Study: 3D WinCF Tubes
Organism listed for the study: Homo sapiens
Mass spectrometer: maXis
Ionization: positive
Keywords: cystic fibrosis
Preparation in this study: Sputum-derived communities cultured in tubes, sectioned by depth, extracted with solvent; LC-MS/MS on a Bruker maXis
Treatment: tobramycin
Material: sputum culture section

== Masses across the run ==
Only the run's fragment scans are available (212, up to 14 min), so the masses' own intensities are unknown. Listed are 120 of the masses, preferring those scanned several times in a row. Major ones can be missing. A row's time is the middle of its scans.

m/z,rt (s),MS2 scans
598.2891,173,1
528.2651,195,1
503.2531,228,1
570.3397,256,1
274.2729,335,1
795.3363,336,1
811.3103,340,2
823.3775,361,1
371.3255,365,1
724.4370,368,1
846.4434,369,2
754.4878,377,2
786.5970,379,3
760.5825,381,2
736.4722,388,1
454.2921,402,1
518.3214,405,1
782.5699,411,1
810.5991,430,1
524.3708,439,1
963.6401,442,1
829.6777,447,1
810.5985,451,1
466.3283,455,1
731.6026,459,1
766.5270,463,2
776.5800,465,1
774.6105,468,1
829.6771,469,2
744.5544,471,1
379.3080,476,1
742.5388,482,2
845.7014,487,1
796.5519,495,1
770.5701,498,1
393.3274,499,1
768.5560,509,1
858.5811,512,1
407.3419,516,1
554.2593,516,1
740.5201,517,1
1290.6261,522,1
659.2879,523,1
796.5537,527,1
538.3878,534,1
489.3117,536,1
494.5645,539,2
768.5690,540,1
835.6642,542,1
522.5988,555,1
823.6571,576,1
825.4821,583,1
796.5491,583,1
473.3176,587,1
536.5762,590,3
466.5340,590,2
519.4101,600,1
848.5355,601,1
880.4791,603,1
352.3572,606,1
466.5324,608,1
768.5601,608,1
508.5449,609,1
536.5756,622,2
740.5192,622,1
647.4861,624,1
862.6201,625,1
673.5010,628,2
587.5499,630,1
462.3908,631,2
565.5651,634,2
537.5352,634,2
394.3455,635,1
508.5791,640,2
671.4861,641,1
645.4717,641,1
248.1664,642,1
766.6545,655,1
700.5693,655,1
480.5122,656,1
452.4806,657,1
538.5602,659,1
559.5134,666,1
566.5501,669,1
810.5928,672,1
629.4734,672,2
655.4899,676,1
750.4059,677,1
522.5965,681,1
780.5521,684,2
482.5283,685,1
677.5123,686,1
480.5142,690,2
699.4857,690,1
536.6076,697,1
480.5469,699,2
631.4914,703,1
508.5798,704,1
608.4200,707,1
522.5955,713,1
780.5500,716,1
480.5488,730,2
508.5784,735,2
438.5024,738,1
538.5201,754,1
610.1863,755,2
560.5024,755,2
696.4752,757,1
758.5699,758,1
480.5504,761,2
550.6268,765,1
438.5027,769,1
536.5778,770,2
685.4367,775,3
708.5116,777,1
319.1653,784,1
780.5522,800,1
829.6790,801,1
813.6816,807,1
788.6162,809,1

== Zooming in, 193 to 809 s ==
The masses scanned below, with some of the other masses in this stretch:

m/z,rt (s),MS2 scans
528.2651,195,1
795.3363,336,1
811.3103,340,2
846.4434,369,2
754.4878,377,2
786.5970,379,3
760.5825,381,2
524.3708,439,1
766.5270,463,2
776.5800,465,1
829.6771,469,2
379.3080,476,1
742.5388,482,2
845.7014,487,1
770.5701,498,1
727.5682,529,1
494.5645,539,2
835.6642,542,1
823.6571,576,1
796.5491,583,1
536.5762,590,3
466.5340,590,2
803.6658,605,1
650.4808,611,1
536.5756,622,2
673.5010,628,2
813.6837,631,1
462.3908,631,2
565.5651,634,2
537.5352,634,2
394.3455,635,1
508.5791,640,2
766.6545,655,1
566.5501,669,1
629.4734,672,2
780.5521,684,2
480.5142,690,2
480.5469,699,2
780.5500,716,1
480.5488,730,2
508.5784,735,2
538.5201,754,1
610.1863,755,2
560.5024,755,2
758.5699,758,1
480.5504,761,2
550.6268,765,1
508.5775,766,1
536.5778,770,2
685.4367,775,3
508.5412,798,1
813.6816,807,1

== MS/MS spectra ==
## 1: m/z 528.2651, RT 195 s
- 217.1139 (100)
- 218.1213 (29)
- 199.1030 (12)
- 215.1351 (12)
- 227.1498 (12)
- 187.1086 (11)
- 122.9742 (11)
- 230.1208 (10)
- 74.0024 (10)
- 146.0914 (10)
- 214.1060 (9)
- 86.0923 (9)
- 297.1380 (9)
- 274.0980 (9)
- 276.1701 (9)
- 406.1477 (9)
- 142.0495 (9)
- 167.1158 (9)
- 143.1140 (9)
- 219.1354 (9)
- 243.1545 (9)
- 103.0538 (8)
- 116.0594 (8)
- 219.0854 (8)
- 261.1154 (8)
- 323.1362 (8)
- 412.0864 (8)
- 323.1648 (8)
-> Unknown.

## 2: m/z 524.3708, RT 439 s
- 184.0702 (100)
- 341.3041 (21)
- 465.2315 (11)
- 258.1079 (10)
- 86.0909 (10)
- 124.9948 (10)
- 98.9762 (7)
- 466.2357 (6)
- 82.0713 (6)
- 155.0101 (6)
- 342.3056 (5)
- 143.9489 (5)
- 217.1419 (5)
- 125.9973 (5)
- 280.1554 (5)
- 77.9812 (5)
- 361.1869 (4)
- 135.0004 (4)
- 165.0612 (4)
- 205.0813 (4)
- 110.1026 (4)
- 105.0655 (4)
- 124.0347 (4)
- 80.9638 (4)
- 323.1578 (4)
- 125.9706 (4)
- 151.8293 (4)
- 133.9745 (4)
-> Ion formula C26H55NO7P+; adduct and structure open.

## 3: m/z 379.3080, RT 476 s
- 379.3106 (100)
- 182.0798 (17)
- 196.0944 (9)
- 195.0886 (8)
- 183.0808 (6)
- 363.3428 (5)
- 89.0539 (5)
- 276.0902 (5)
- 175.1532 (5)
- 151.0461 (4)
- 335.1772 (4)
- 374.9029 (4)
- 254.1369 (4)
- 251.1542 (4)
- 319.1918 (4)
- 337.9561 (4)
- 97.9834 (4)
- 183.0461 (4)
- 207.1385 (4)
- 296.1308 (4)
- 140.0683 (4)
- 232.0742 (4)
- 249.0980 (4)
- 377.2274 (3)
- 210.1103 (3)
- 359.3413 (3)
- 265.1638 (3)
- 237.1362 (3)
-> Tentative composition C24H40N2Na+. This scan alone may not settle the call.

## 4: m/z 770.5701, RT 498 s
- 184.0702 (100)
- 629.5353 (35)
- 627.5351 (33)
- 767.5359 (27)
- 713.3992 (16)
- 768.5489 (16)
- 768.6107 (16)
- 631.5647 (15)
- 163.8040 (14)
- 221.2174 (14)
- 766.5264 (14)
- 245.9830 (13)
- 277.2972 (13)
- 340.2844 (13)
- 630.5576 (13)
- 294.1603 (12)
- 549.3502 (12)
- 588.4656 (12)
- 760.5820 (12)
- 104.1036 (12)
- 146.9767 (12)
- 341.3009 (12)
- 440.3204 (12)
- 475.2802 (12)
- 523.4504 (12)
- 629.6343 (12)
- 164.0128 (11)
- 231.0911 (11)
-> Tentative composition C43H81NO8P+.

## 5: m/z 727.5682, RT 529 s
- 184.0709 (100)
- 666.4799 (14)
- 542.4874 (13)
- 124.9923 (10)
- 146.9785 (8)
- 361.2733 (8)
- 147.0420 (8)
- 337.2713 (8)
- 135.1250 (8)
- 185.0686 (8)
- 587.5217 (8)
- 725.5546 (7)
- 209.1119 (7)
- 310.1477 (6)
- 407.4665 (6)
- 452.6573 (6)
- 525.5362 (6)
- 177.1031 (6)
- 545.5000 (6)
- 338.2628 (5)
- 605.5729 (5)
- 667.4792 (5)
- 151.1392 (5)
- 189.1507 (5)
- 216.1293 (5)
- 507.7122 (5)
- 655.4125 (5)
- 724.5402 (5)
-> Tentative composition C41H80N2O6P+. This scan alone may not settle the call. Some main peaks are unassigned, so the spectrum may be mixed.

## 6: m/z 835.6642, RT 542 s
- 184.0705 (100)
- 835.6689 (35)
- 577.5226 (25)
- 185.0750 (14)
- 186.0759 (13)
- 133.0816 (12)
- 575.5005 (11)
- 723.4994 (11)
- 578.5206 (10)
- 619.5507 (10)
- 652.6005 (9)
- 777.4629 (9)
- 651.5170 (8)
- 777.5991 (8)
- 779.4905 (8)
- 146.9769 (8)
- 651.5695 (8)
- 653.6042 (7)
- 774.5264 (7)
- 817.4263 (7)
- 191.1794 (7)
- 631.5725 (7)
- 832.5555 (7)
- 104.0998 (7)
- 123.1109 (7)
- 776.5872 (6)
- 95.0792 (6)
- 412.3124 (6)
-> Tentative composition C49H92N2O6P+.

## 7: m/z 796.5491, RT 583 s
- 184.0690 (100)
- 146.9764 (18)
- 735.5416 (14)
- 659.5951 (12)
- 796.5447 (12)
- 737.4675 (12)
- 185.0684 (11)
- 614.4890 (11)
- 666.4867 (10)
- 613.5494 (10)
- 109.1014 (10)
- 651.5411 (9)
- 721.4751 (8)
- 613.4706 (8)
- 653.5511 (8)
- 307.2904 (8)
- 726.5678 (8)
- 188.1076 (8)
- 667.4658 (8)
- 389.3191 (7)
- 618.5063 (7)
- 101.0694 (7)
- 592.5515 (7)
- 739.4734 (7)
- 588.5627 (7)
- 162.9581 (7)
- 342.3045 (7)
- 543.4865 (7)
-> Tentative composition C44H79NO9P+.

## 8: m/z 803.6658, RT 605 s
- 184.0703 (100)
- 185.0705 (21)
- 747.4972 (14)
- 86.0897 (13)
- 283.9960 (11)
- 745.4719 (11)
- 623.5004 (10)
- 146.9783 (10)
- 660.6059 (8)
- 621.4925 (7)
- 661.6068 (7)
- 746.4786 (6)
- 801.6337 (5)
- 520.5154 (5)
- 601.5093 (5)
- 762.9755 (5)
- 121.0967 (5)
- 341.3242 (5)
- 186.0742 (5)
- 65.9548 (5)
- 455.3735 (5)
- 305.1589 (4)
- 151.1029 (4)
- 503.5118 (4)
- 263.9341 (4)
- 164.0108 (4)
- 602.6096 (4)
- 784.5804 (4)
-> Tentative composition C45H92N2O7P+.

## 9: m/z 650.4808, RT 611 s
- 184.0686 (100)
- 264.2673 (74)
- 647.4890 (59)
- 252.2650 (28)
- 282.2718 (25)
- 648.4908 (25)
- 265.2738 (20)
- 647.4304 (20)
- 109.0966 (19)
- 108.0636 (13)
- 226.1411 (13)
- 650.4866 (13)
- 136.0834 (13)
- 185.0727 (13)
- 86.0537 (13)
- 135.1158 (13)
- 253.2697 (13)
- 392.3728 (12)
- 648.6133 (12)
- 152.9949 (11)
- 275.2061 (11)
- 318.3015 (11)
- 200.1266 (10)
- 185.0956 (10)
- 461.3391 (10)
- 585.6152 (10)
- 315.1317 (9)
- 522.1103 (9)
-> Tentative composition C34H69NO8P+. This scan alone may not settle the call. Some main peaks are unassigned, so the spectrum may be mixed.

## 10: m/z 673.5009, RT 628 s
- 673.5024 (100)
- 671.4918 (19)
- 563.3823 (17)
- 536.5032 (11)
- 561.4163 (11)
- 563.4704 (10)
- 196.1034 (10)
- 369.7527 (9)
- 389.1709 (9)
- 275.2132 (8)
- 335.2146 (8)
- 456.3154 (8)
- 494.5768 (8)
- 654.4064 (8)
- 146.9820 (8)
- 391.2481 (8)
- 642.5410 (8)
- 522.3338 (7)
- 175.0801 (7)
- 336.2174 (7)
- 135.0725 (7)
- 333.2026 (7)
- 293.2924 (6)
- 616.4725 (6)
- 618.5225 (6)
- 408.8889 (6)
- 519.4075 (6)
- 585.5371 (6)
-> Tentative composition C39H70NaO7+. Another ion of the same compound would help confirm this.

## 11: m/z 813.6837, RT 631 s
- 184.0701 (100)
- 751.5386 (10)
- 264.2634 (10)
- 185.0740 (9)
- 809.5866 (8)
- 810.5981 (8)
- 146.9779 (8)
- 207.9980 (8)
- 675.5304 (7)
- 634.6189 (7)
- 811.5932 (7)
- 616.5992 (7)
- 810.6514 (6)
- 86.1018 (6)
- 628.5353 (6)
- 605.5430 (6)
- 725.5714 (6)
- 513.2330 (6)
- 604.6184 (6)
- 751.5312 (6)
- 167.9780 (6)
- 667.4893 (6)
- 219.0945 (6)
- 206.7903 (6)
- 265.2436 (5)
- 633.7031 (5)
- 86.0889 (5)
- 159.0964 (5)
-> Tentative composition C47H94N2O6P+.

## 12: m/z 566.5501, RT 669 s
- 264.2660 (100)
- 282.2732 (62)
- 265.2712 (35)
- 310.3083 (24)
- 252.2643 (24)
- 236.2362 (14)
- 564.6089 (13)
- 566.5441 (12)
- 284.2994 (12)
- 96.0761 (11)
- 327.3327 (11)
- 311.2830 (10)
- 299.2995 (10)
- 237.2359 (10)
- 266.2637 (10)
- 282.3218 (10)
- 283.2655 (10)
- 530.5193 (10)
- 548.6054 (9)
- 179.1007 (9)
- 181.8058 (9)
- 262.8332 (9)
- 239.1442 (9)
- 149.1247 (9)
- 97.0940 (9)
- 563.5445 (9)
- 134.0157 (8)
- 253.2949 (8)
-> Probably Cer 36:1;O2, C36H71NO3, as [M+H]+. Some main peaks are unassigned, so the spectrum may be mixed.

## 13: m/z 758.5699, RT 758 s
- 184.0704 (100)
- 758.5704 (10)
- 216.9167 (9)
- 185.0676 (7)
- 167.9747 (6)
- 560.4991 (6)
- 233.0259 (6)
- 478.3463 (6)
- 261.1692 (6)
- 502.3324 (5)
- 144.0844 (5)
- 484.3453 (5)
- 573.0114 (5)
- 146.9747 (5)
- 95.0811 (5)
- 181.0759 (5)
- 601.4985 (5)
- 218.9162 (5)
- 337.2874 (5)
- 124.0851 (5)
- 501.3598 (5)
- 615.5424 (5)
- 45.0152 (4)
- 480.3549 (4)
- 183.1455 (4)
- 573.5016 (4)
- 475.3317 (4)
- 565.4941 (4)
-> Ion formula C42H81NO8P+; adduct and structure open.

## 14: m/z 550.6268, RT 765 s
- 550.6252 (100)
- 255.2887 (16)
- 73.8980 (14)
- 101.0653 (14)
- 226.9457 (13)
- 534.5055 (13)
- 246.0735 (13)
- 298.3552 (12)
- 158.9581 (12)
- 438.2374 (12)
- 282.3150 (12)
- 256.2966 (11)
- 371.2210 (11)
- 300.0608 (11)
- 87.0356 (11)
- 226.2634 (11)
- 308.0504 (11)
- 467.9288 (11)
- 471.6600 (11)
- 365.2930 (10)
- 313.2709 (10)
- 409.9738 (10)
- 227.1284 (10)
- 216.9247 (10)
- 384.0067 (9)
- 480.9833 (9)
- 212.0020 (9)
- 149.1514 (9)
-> Tentative composition C38H80N+. Some main peaks are unassigned, so the spectrum may be mixed.

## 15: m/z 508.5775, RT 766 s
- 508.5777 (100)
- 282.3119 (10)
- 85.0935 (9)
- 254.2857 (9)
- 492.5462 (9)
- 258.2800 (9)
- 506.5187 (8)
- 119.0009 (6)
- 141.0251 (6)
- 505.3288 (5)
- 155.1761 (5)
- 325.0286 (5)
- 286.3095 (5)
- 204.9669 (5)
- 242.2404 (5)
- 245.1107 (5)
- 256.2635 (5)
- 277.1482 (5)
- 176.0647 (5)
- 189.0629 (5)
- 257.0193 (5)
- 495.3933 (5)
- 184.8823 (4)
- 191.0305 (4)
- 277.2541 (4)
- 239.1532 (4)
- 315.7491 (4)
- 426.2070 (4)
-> Tentative composition C35H74N+. This scan alone may not settle the call.

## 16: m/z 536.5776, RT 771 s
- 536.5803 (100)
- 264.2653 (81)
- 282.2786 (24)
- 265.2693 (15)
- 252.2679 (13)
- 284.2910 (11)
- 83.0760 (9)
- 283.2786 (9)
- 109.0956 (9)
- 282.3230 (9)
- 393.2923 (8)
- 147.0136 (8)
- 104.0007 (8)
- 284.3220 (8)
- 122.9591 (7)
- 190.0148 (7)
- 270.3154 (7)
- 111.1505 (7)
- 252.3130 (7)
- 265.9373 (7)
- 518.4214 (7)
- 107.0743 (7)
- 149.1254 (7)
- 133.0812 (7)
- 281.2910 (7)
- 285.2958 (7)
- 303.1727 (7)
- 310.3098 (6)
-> Tentative formulas, best first: C36H74NO+ 0.16.

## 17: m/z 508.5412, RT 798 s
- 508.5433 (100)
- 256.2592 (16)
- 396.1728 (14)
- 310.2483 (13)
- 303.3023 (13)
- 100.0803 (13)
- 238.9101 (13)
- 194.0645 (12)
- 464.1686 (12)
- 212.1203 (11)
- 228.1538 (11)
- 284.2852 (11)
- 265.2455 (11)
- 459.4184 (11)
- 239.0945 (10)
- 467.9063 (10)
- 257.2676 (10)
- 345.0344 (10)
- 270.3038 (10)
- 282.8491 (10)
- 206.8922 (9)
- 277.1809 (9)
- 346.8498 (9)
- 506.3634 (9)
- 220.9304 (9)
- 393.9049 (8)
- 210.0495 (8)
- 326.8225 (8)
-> Tentative composition C34H70NO+. This scan alone may not settle the call. Some main peaks are unassigned, so the spectrum may be mixed.

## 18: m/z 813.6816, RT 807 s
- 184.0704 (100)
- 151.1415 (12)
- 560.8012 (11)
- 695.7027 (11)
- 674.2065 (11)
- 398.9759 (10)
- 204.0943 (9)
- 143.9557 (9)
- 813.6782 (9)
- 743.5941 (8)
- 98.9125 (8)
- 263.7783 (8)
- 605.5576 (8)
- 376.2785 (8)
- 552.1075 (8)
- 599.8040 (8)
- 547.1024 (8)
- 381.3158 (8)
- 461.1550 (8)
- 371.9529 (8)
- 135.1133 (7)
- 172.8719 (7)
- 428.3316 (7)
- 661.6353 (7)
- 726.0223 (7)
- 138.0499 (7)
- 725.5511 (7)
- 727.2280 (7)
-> Tentative composition C47H94N2O6P+.

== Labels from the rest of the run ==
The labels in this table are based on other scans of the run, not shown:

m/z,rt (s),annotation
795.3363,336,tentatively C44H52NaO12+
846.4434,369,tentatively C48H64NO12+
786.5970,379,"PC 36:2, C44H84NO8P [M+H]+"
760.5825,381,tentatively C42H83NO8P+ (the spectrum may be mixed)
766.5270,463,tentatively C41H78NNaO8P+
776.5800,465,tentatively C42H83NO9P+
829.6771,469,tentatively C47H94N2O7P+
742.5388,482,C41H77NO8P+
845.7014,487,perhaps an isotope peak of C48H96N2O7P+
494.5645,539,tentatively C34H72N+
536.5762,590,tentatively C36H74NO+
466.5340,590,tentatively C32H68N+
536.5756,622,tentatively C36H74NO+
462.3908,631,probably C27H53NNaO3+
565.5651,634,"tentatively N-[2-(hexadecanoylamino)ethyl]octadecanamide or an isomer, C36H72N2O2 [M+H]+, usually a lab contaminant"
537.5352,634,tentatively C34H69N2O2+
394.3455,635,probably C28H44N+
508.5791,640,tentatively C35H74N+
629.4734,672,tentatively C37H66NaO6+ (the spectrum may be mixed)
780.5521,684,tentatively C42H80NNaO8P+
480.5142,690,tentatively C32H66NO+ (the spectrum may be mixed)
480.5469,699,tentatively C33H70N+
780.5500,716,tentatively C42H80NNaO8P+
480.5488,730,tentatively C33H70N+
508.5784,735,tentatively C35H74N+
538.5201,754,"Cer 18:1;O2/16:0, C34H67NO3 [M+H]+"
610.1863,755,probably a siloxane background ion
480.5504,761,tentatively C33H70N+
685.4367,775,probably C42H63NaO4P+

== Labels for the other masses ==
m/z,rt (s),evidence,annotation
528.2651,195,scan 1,not assigned
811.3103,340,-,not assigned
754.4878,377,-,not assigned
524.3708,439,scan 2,probably C26H55NO7P+
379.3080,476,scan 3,tentatively C24H40N2Na+
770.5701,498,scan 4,tentatively C43H81NO8P+
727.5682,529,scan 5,tentatively C41H80N2O6P+ (the spectrum may be mixed)
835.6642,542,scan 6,tentatively C49H92N2O6P+
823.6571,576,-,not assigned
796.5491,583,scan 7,tentatively C44H79NO9P+
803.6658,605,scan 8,tentatively C45H92N2O7P+
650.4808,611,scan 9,tentatively C34H69NO8P+ (the spectrum may be mixed)
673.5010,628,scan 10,tentatively C39H70NaO7+
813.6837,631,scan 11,tentatively C47H94N2O6P+
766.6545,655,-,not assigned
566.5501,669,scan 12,"likely Cer 36:1;O2, C36H71NO3 [M+H]+ (the spectrum may be mixed)"
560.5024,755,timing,probably [M+Na]+ of the molecule that gives 538.5201 (Cer 18:1;O2/16:0)
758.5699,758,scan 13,probably C42H81NO8P+
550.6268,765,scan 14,tentatively C38H80N+ (the spectrum may be mixed)
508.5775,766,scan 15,tentatively C35H74N+
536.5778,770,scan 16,not assigned
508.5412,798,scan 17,tentatively C34H70NO+ (the spectrum may be mixed)
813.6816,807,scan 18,tentatively C47H94N2O6P+

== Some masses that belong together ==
- At 754 s, 2 masses probably come from one molecule, Cer 18:1;O2/16:0 (C34H67NO3): 538.5201 [M+H]+ and 560.5024 [M+Na]+.